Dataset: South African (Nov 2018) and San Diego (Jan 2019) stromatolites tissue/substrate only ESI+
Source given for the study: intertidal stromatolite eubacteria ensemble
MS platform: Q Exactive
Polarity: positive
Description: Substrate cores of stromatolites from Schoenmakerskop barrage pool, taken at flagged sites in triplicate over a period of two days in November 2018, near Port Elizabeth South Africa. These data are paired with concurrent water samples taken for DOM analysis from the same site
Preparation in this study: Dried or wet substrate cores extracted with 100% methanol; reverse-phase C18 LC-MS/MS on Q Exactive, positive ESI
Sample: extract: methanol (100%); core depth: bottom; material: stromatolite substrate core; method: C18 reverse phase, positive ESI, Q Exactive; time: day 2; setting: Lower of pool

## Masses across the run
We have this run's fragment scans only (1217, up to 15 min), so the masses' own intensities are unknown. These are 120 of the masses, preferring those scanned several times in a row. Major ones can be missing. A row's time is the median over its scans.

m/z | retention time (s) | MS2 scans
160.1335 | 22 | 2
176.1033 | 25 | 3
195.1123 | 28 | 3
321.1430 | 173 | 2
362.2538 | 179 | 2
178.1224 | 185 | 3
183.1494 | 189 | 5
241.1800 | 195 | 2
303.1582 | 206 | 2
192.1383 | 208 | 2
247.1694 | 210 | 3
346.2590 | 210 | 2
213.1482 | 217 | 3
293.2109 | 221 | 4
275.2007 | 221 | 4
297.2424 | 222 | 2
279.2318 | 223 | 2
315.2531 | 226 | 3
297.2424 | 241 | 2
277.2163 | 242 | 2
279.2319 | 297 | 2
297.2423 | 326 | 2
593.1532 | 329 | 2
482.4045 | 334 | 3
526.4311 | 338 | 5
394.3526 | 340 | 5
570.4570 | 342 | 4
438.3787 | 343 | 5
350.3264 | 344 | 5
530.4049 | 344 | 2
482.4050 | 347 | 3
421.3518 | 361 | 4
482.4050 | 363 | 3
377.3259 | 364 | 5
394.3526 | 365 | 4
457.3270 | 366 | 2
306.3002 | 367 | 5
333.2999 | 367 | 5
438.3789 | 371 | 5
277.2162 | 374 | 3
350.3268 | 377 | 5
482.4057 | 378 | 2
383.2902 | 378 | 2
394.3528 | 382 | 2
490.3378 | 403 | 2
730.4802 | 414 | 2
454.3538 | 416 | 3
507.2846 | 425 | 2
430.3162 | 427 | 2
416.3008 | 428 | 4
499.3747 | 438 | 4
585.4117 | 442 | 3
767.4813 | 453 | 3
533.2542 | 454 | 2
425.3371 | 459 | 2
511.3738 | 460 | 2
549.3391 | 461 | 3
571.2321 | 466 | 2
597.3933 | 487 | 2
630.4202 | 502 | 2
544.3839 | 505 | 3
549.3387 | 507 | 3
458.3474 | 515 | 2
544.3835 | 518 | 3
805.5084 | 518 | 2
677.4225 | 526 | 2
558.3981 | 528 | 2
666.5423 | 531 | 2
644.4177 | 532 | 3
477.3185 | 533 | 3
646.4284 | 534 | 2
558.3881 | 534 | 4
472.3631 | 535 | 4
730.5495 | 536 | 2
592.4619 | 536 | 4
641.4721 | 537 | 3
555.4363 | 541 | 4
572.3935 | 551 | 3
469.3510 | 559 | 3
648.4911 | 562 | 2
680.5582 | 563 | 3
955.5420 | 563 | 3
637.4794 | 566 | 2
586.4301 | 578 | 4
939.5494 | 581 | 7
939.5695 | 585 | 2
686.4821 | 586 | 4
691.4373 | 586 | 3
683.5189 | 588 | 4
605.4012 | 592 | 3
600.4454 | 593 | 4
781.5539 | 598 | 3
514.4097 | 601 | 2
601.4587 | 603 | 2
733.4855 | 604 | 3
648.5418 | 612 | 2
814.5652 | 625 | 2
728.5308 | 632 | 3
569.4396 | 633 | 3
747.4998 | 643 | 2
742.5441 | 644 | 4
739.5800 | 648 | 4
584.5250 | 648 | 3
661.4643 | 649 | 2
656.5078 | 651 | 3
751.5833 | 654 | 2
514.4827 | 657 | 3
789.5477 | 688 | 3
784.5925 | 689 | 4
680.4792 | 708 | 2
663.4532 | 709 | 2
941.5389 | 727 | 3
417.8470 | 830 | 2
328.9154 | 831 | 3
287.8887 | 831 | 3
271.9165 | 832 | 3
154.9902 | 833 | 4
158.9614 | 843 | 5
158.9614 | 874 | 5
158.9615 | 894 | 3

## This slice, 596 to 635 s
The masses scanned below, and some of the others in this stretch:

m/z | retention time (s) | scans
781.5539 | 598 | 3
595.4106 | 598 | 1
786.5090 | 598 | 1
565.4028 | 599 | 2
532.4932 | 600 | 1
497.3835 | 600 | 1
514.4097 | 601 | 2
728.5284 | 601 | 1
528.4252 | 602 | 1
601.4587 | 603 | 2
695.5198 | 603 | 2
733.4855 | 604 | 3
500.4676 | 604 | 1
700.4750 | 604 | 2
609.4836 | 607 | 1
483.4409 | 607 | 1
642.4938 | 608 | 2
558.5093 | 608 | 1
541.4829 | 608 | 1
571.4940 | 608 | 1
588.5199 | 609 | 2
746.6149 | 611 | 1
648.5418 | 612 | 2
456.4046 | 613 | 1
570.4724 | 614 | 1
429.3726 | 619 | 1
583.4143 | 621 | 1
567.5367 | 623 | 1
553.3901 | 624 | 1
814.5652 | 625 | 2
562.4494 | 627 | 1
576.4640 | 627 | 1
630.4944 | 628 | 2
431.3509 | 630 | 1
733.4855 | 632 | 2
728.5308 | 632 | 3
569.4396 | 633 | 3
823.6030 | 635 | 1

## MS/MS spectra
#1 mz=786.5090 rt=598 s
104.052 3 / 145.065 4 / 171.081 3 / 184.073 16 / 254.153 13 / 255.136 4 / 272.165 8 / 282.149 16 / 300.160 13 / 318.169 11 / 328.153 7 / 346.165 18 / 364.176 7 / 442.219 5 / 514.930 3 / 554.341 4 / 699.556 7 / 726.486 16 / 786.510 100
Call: Precursor ion composition C45H73NO8P+; no structure assigned.
Annotated peaks:
- 145.065: C10H9O+
- 171.081: C12H11O+
- 184.073: C5H15NO4P+
- 254.153: C17H20NO+
- 255.136: C10H24O5P+
- 272.165: C17H22NO2+
- 282.149: C18H20NO2+
- 300.160: C18H22NO3+
- 346.165: C19H24NO5+
- 554.341: C33H49NO4P+
- 726.486: C43H69NO6P+ (C2H4O2 lost)
- 786.510: precursor

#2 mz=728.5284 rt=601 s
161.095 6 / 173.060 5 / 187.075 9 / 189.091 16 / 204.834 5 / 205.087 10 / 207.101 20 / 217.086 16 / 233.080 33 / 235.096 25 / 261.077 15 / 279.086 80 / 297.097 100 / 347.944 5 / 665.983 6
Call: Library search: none. Tentative formulas, best first: C38H75NNaO10+, score 0.42.

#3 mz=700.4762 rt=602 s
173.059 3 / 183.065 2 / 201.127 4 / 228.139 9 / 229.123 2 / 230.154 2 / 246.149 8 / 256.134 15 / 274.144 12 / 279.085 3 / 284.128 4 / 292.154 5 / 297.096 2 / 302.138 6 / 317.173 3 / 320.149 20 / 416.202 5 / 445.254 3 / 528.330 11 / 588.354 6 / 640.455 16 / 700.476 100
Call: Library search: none. Tentative formulas, best first: C41H66NO8+, score 0.12. Losses from the precursor: C2H4O2 to 640.455.

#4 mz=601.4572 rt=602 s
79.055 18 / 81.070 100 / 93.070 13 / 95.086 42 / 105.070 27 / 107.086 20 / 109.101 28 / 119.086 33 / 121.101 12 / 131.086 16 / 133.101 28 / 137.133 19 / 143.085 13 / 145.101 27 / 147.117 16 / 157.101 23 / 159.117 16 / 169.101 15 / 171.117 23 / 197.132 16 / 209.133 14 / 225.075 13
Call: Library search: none. Tentative formulas, best first: C36H61N2O5+, score 0.68. If C36H61N2O5+: peaks explained: 225.075 C11H13O5+, 209.133 C16H17+, 197.132 C15H17+, 171.117 C13H15+, 169.101 C13H13+, 159.117 C12H15+, 157.101 C12H13+, 147.117 C11H15+, 145.101 C11H13+, 143.085 C11H11+, 137.133 C10H17+, 133.101 C10H13+, 131.086 C10H11+, 121.101 C9H13+, 119.086 C9H11+, 109.101 C8H13+, 107.086 C8H11+, 105.070 C8H9+, 95.086 C7H11+, 93.070 C7H9+, 81.070 C6H9+, 79.055 C6H7+.

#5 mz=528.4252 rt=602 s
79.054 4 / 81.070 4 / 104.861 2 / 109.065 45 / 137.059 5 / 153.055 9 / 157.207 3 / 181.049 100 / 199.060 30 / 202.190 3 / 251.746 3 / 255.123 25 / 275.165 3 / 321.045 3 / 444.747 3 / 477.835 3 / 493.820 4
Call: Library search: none. Formula: undetermined. Small ions: 153.055 C8H9O3+, 109.065 C7H9O+.

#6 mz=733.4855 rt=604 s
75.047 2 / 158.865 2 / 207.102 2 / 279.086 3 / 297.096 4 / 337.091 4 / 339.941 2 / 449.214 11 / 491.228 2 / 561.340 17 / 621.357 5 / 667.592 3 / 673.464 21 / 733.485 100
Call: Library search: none. Tentative formulas, best first: C37H69N2O12+, score 0.12. Losses from the precursor: C2H4O2 to 673.464.

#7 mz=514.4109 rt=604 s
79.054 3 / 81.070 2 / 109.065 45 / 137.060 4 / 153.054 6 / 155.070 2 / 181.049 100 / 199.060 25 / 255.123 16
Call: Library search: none. Formula: undetermined. Small ions: 153.054 C8H9O3+, 109.065 C7H9O+.

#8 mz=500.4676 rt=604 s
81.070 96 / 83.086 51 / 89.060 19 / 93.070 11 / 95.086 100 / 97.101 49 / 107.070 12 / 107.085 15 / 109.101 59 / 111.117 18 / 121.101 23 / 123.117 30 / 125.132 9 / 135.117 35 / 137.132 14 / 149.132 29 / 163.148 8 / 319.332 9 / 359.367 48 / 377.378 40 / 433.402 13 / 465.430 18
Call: C30H62NO4+; most likely C30H58O4 as [M+NH4]+. No structure assigned. Class: Glycerolipids.
Annotated peaks:
- 81.070: C6H9+
- 83.086: C6H11+
- 93.070: C7H9+
- 95.086: C7H11+
- 97.101: C7H13+
- 107.070: C4H11O3+
- 107.085: C8H11+
- 109.101: C8H13+
- 111.117: C8H15+
- 121.101: C9H13+
- 123.117: C9H15+
- 125.132: C9H17+
- 135.117: C10H15+
- 137.132: C10H17+
- 149.132: C11H17+
- 163.148: C12H19+
- 433.402: C29H53O2+
- 465.430: C30H57O3+ (H2O + NH3 lost)

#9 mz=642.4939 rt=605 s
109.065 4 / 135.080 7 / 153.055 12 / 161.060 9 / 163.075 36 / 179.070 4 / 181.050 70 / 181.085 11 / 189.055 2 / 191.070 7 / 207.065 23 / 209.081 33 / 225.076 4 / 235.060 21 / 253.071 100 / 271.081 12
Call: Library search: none. Formula: undetermined. Small ions: 153.055 C8H9O3+, 135.080 C9H11O+.

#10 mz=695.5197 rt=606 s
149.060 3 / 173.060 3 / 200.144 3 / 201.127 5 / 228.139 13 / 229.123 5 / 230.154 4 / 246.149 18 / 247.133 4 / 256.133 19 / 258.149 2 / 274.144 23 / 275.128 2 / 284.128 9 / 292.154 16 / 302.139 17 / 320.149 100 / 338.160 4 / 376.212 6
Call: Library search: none. Tentative formulas, best first: C39H71N2O8+, score 0.35.

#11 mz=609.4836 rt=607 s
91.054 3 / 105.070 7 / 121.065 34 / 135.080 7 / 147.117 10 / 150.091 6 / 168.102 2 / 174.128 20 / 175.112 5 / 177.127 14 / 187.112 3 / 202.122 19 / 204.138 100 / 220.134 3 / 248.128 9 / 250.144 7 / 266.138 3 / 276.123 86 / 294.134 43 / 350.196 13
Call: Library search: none. Tentative formulas, best first: C35H65N2O6+, score 0.56. If C35H65N2O6+: assigned ions: 294.134 C15H20NO5+, 276.123 C15H18NO4+, 250.144 C14H20NO3+, 248.128 C14H18NO3+, 204.138 C13H18NO+, 202.122 C13H16NO+, 177.127 C12H17O+, 175.112 C12H15O+, 174.128 C12H16N+, 150.091 C9H12NO+, 147.117 C11H15+, 135.080 C9H11O+, 121.065 C8H9O+, 105.070 C8H9+.

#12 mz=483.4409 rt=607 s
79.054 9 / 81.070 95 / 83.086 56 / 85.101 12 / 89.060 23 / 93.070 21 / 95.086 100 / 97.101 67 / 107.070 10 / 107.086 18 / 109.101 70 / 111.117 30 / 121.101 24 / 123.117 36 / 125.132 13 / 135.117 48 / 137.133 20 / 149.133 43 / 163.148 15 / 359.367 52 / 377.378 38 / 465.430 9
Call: Appears at about the same time as scan 8, and together they fit one molecule, C30H58O4, as [M+NH4]+ there and [M+H]+ here. The ion is then C30H59O4+.
Annotated peaks:
- 79.054: C6H7+
- 81.070: C6H9+
- 83.086: C6H11+
- 85.101: C6H13+
- 93.070: C7H9+
- 95.086: C7H11+
- 97.101: C7H13+
- 107.070: C4H11O3+
- 107.086: C8H11+
- 109.101: C8H13+
- 111.117: C8H15+
- 121.101: C9H13+
- 123.117: C9H15+
- 125.132: C9H17+
- 135.117: C10H15+
- 137.133: C10H17+
- 149.133: C11H17+
- 163.148: C12H19+
- 377.378: C26H49O+
- 465.430: C30H57O3+ (H2O lost)

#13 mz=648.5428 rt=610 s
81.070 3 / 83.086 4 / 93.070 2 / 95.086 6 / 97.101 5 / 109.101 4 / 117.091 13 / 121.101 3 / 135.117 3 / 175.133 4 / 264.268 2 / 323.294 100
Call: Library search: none. Tentative formulas, best first: C36H74NO8+, score 0.24. Small ions: 117.091 C6H13O2+, 95.086 C7H11+.

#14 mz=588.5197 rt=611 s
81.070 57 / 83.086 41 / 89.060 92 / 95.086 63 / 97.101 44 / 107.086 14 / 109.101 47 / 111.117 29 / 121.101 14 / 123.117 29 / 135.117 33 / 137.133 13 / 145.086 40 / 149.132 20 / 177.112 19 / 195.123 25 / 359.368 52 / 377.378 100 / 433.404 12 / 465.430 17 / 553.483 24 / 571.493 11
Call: C34H70NO6+; most likely C34H66O6 as [M+NH4]+. No structure assigned. Class: Glycerolipids.
Annotated peaks:
- 81.070: C6H9+
- 83.086: C6H11+
- 95.086: C7H11+
- 97.101: C7H13+
- 107.086: C8H11+
- 109.101: C8H13+
- 111.117: C8H15+
- 121.101: C9H13+
- 123.117: C9H15+
- 135.117: C10H15+
- 137.133: C10H17+
- 145.086: C7H13O3+
- 149.132: C11H17+
- 195.123: C8H19O5+
- 553.483: C34H65O5+ (H2O + NH3 lost)
- 571.493: C34H67O6+ (NH3 lost)

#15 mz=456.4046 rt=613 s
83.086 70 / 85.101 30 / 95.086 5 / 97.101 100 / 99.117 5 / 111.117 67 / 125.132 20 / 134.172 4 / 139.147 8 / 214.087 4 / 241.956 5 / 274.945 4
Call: The ion is C27H54NO4+.
Annotated peaks:
- 83.086: C6H11+
- 85.101: C6H13+
- 95.086: C7H11+
- 97.101: C7H13+
- 99.117: C7H15+
- 111.117: C8H15+
- 125.132: C9H17+
- 139.147: C10H19+

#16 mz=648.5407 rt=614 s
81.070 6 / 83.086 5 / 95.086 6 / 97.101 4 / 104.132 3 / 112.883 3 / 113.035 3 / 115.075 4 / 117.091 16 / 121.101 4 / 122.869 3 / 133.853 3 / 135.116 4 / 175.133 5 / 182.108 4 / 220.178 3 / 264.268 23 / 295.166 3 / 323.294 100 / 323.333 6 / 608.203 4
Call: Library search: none. Tentative formulas, best first: C36H74NO8+, score 0.82. If C36H74NO8+: assigned ions: 323.294 C21H39O2+, 264.268 C18H34N+, 175.133 C9H19O3+, 121.101 C9H13+, 117.091 C6H13O2+, 95.086 C7H11+, 83.086 C6H11+, 81.070 C6H9+.

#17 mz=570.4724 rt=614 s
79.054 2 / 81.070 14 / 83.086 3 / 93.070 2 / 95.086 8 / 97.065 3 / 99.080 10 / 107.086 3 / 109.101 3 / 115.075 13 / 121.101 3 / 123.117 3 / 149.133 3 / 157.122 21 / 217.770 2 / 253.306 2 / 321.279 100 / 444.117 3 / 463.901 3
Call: Tentative composition C33H64NO6+.
Annotated peaks:
- 81.070: C6H9+
- 95.086: C7H11+
- 99.080: C6H11O+
- 115.075: C6H11O2+
- 157.122: C9H17O2+
- 321.279: C21H37O2+

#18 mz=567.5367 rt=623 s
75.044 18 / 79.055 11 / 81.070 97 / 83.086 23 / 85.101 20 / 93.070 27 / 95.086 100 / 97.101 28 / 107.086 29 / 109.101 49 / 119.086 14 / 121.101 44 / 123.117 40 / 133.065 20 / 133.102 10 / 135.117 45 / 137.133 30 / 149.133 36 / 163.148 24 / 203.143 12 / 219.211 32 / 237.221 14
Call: The ion is C36H71O4+. Class: Fatty Acyls.
Annotated peaks:
- 75.044: C3H7O2+
- 79.055: C6H7+
- 81.070: C6H9+
- 83.086: C6H11+
- 85.101: C6H13+
- 93.070: C7H9+
- 95.086: C7H11+
- 97.101: C7H13+
- 107.086: C8H11+
- 109.101: C8H13+
- 119.086: C9H11+
- 121.101: C9H13+
- 123.117: C9H15+
- 133.065: C9H9O+
- 133.102: C10H13+
- 135.117: C10H15+
- 137.133: C10H17+
- 149.133: C11H17+
- 163.148: C12H19+
- 203.143: C14H19O+
- 219.211: C16H27+
- 237.221: C16H29O+

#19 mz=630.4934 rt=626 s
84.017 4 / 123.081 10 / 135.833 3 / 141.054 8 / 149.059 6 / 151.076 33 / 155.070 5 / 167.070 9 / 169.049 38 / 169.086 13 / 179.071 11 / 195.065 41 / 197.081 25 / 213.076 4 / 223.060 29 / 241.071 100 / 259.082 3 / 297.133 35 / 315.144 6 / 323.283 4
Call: C35H68NO8+; most likely C35H64O8 as [M+NH4]+. No structure assigned.
Annotated peaks:
- 123.081: C8H11O+
- 141.054: C7H9O3+
- 149.059: C9H9O2+
- 151.076: C9H11O2+
- 155.070: C8H11O3+
- 167.070: C9H11O3+
- 169.049: C8H9O4+
- 169.086: C9H13O3+
- 179.071: C10H11O3+
- 195.065: C10H11O4+
- 197.081: C10H13O4+
- 213.076: C10H13O5+
- 223.060: C11H11O5+
- 241.071: C11H13O6+
- 297.133: C15H21O6+
- 315.144: C15H23O7+

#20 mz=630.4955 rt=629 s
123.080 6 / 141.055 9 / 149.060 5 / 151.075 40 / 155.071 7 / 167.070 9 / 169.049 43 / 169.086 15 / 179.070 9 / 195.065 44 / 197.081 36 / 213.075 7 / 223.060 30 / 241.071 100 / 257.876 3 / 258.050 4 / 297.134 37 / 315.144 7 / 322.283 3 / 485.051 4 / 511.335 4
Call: C35H68NO8+; most likely C35H64O8 as [M+NH4]+. No structure assigned.
Annotated peaks:
- 123.080: C8H11O+
- 141.055: C7H9O3+
- 149.060: C9H9O2+
- 151.075: C9H11O2+
- 155.071: C8H11O3+
- 167.070: C9H11O3+
- 169.049: C8H9O4+
- 169.086: C9H13O3+
- 179.070: C10H11O3+
- 195.065: C10H11O4+
- 197.081: C10H13O4+
- 213.075: C10H13O5+
- 223.060: C11H11O5+
- 241.071: C11H13O6+
- 297.134: C15H21O6+
- 315.144: C15H23O7+

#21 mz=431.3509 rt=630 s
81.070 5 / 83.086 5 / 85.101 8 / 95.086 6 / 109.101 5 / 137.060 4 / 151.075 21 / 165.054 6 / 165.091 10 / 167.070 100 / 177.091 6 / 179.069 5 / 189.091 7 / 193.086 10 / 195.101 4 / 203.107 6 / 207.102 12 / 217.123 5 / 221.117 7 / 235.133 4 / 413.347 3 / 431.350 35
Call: C28H47O3+; most likely C28H46O3 as [M+H]+. No structure assigned.
Annotated peaks:
- 81.070: C6H9+
- 83.086: C6H11+
- 85.101: C6H13+
- 95.086: C7H11+
- 109.101: C8H13+
- 137.060: C8H9O2+
- 151.075: C9H11O2+
- 165.054: C9H9O3+
- 165.091: C10H13O2+
- 167.070: C9H11O3+
- 177.091: C11H13O2+
- 189.091: C12H13O2+
- 193.086: C11H13O3+
- 203.107: C13H15O2+
- 207.102: C12H15O3+
- 217.123: C14H17O2+
- 221.117: C13H17O3+
- 431.350: precursor
Possible structures for C28H46O3 [M+H]+ (probability):
- CC(=CCC1=C(O)C(C)=C(C)C(=O)C1=O)CCCC(C)CCCC(C)CCCC(C)C, p=0.25
- CC1=C(C)C2=C(CCC(C)(CCCC(C)CCCC(C)CCCC(C)C)O2)C(=O)C1=O, p=0.19
- 2-hexadecyl-2,7,8-trimethyl-3,4-dihydrochromene-5,6-dione, CCCCCCCCCCCCCCCCC1(C)CCC2=C(O1)C(C)=C(C)C(=O)C2=O, p=0.03
- other, p=0.53

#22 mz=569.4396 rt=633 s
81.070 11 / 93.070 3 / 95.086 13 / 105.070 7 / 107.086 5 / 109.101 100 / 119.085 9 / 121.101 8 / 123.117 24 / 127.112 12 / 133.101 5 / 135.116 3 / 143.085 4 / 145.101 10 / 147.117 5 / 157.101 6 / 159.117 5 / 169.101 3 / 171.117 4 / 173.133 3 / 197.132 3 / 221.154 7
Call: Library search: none. Tentative formulas, best first: C33H61O7+, score 0.53. If right, neutral C33H60O7, [M+H]+. If C33H61O7+: fragment formulas: 221.154 C14H21O2+, 171.117 C13H15+, 159.117 C12H15+, 157.101 C12H13+, 147.117 C11H15+, 145.101 C11H13+, 143.085 C11H11+, 133.101 C10H13+, 127.112 C8H15O+, 123.117 C9H15+, 121.101 C9H13+, 119.085 C9H11+, 109.101 C8H13+, 107.086 C8H11+, 105.070 C8H9+, 95.086 C7H11+, 81.070 C6H9+.

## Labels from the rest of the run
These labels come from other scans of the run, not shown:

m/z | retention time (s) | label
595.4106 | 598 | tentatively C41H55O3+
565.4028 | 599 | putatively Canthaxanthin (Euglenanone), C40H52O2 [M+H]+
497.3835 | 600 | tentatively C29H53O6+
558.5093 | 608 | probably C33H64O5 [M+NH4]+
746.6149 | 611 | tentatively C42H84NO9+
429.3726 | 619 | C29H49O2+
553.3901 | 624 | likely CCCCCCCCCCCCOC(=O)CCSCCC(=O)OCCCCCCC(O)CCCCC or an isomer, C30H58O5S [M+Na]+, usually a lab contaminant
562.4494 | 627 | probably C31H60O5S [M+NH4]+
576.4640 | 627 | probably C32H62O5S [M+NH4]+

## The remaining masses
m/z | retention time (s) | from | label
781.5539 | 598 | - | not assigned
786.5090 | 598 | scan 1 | C45H73NO8P+
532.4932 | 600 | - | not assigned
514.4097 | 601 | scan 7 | not assigned
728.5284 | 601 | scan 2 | not assigned
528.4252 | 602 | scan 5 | not assigned
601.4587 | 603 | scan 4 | not assigned
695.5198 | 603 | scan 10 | not assigned
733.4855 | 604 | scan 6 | not assigned
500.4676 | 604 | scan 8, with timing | probably [M+NH4]+ of the molecule that gives 483.4409 (C30H58O4)
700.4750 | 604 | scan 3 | not assigned
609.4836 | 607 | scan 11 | not assigned
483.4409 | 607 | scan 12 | probably C30H58O4 [M+H]+
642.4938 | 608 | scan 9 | not assigned
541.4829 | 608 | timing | probably [M+H]+ of the molecule that gives 558.5093 (C33H64O5)
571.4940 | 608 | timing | probably [M+H]+ of the molecule that gives 588.5199 (C34H66O6)
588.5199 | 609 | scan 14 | probably C34H66O6 [M+NH4]+
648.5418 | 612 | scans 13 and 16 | not assigned
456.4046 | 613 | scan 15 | C27H54NO4+
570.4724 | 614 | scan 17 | tentatively C33H64NO6+
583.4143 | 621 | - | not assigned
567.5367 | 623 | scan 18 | C36H71O4+
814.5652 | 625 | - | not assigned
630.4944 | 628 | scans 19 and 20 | probably C35H64O8 [M+NH4]+
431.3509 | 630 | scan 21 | probably C28H46O3 [M+H]+
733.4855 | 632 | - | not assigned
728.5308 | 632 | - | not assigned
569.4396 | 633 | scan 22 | not assigned
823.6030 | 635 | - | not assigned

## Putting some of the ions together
- At 607 s, 2 masses probably come from one molecule, C30H58O4: 483.4409 [M+H]+ and 500.4676 [M+NH4]+.
- At 608 s, 2 masses probably come from one molecule, C33H64O5: 558.5093 [M+NH4]+ and 541.4829 [M+H]+.
- At 609 s, 2 masses probably come from one molecule, C34H66O6: 588.5199 [M+NH4]+ and 571.4940 [M+H]+.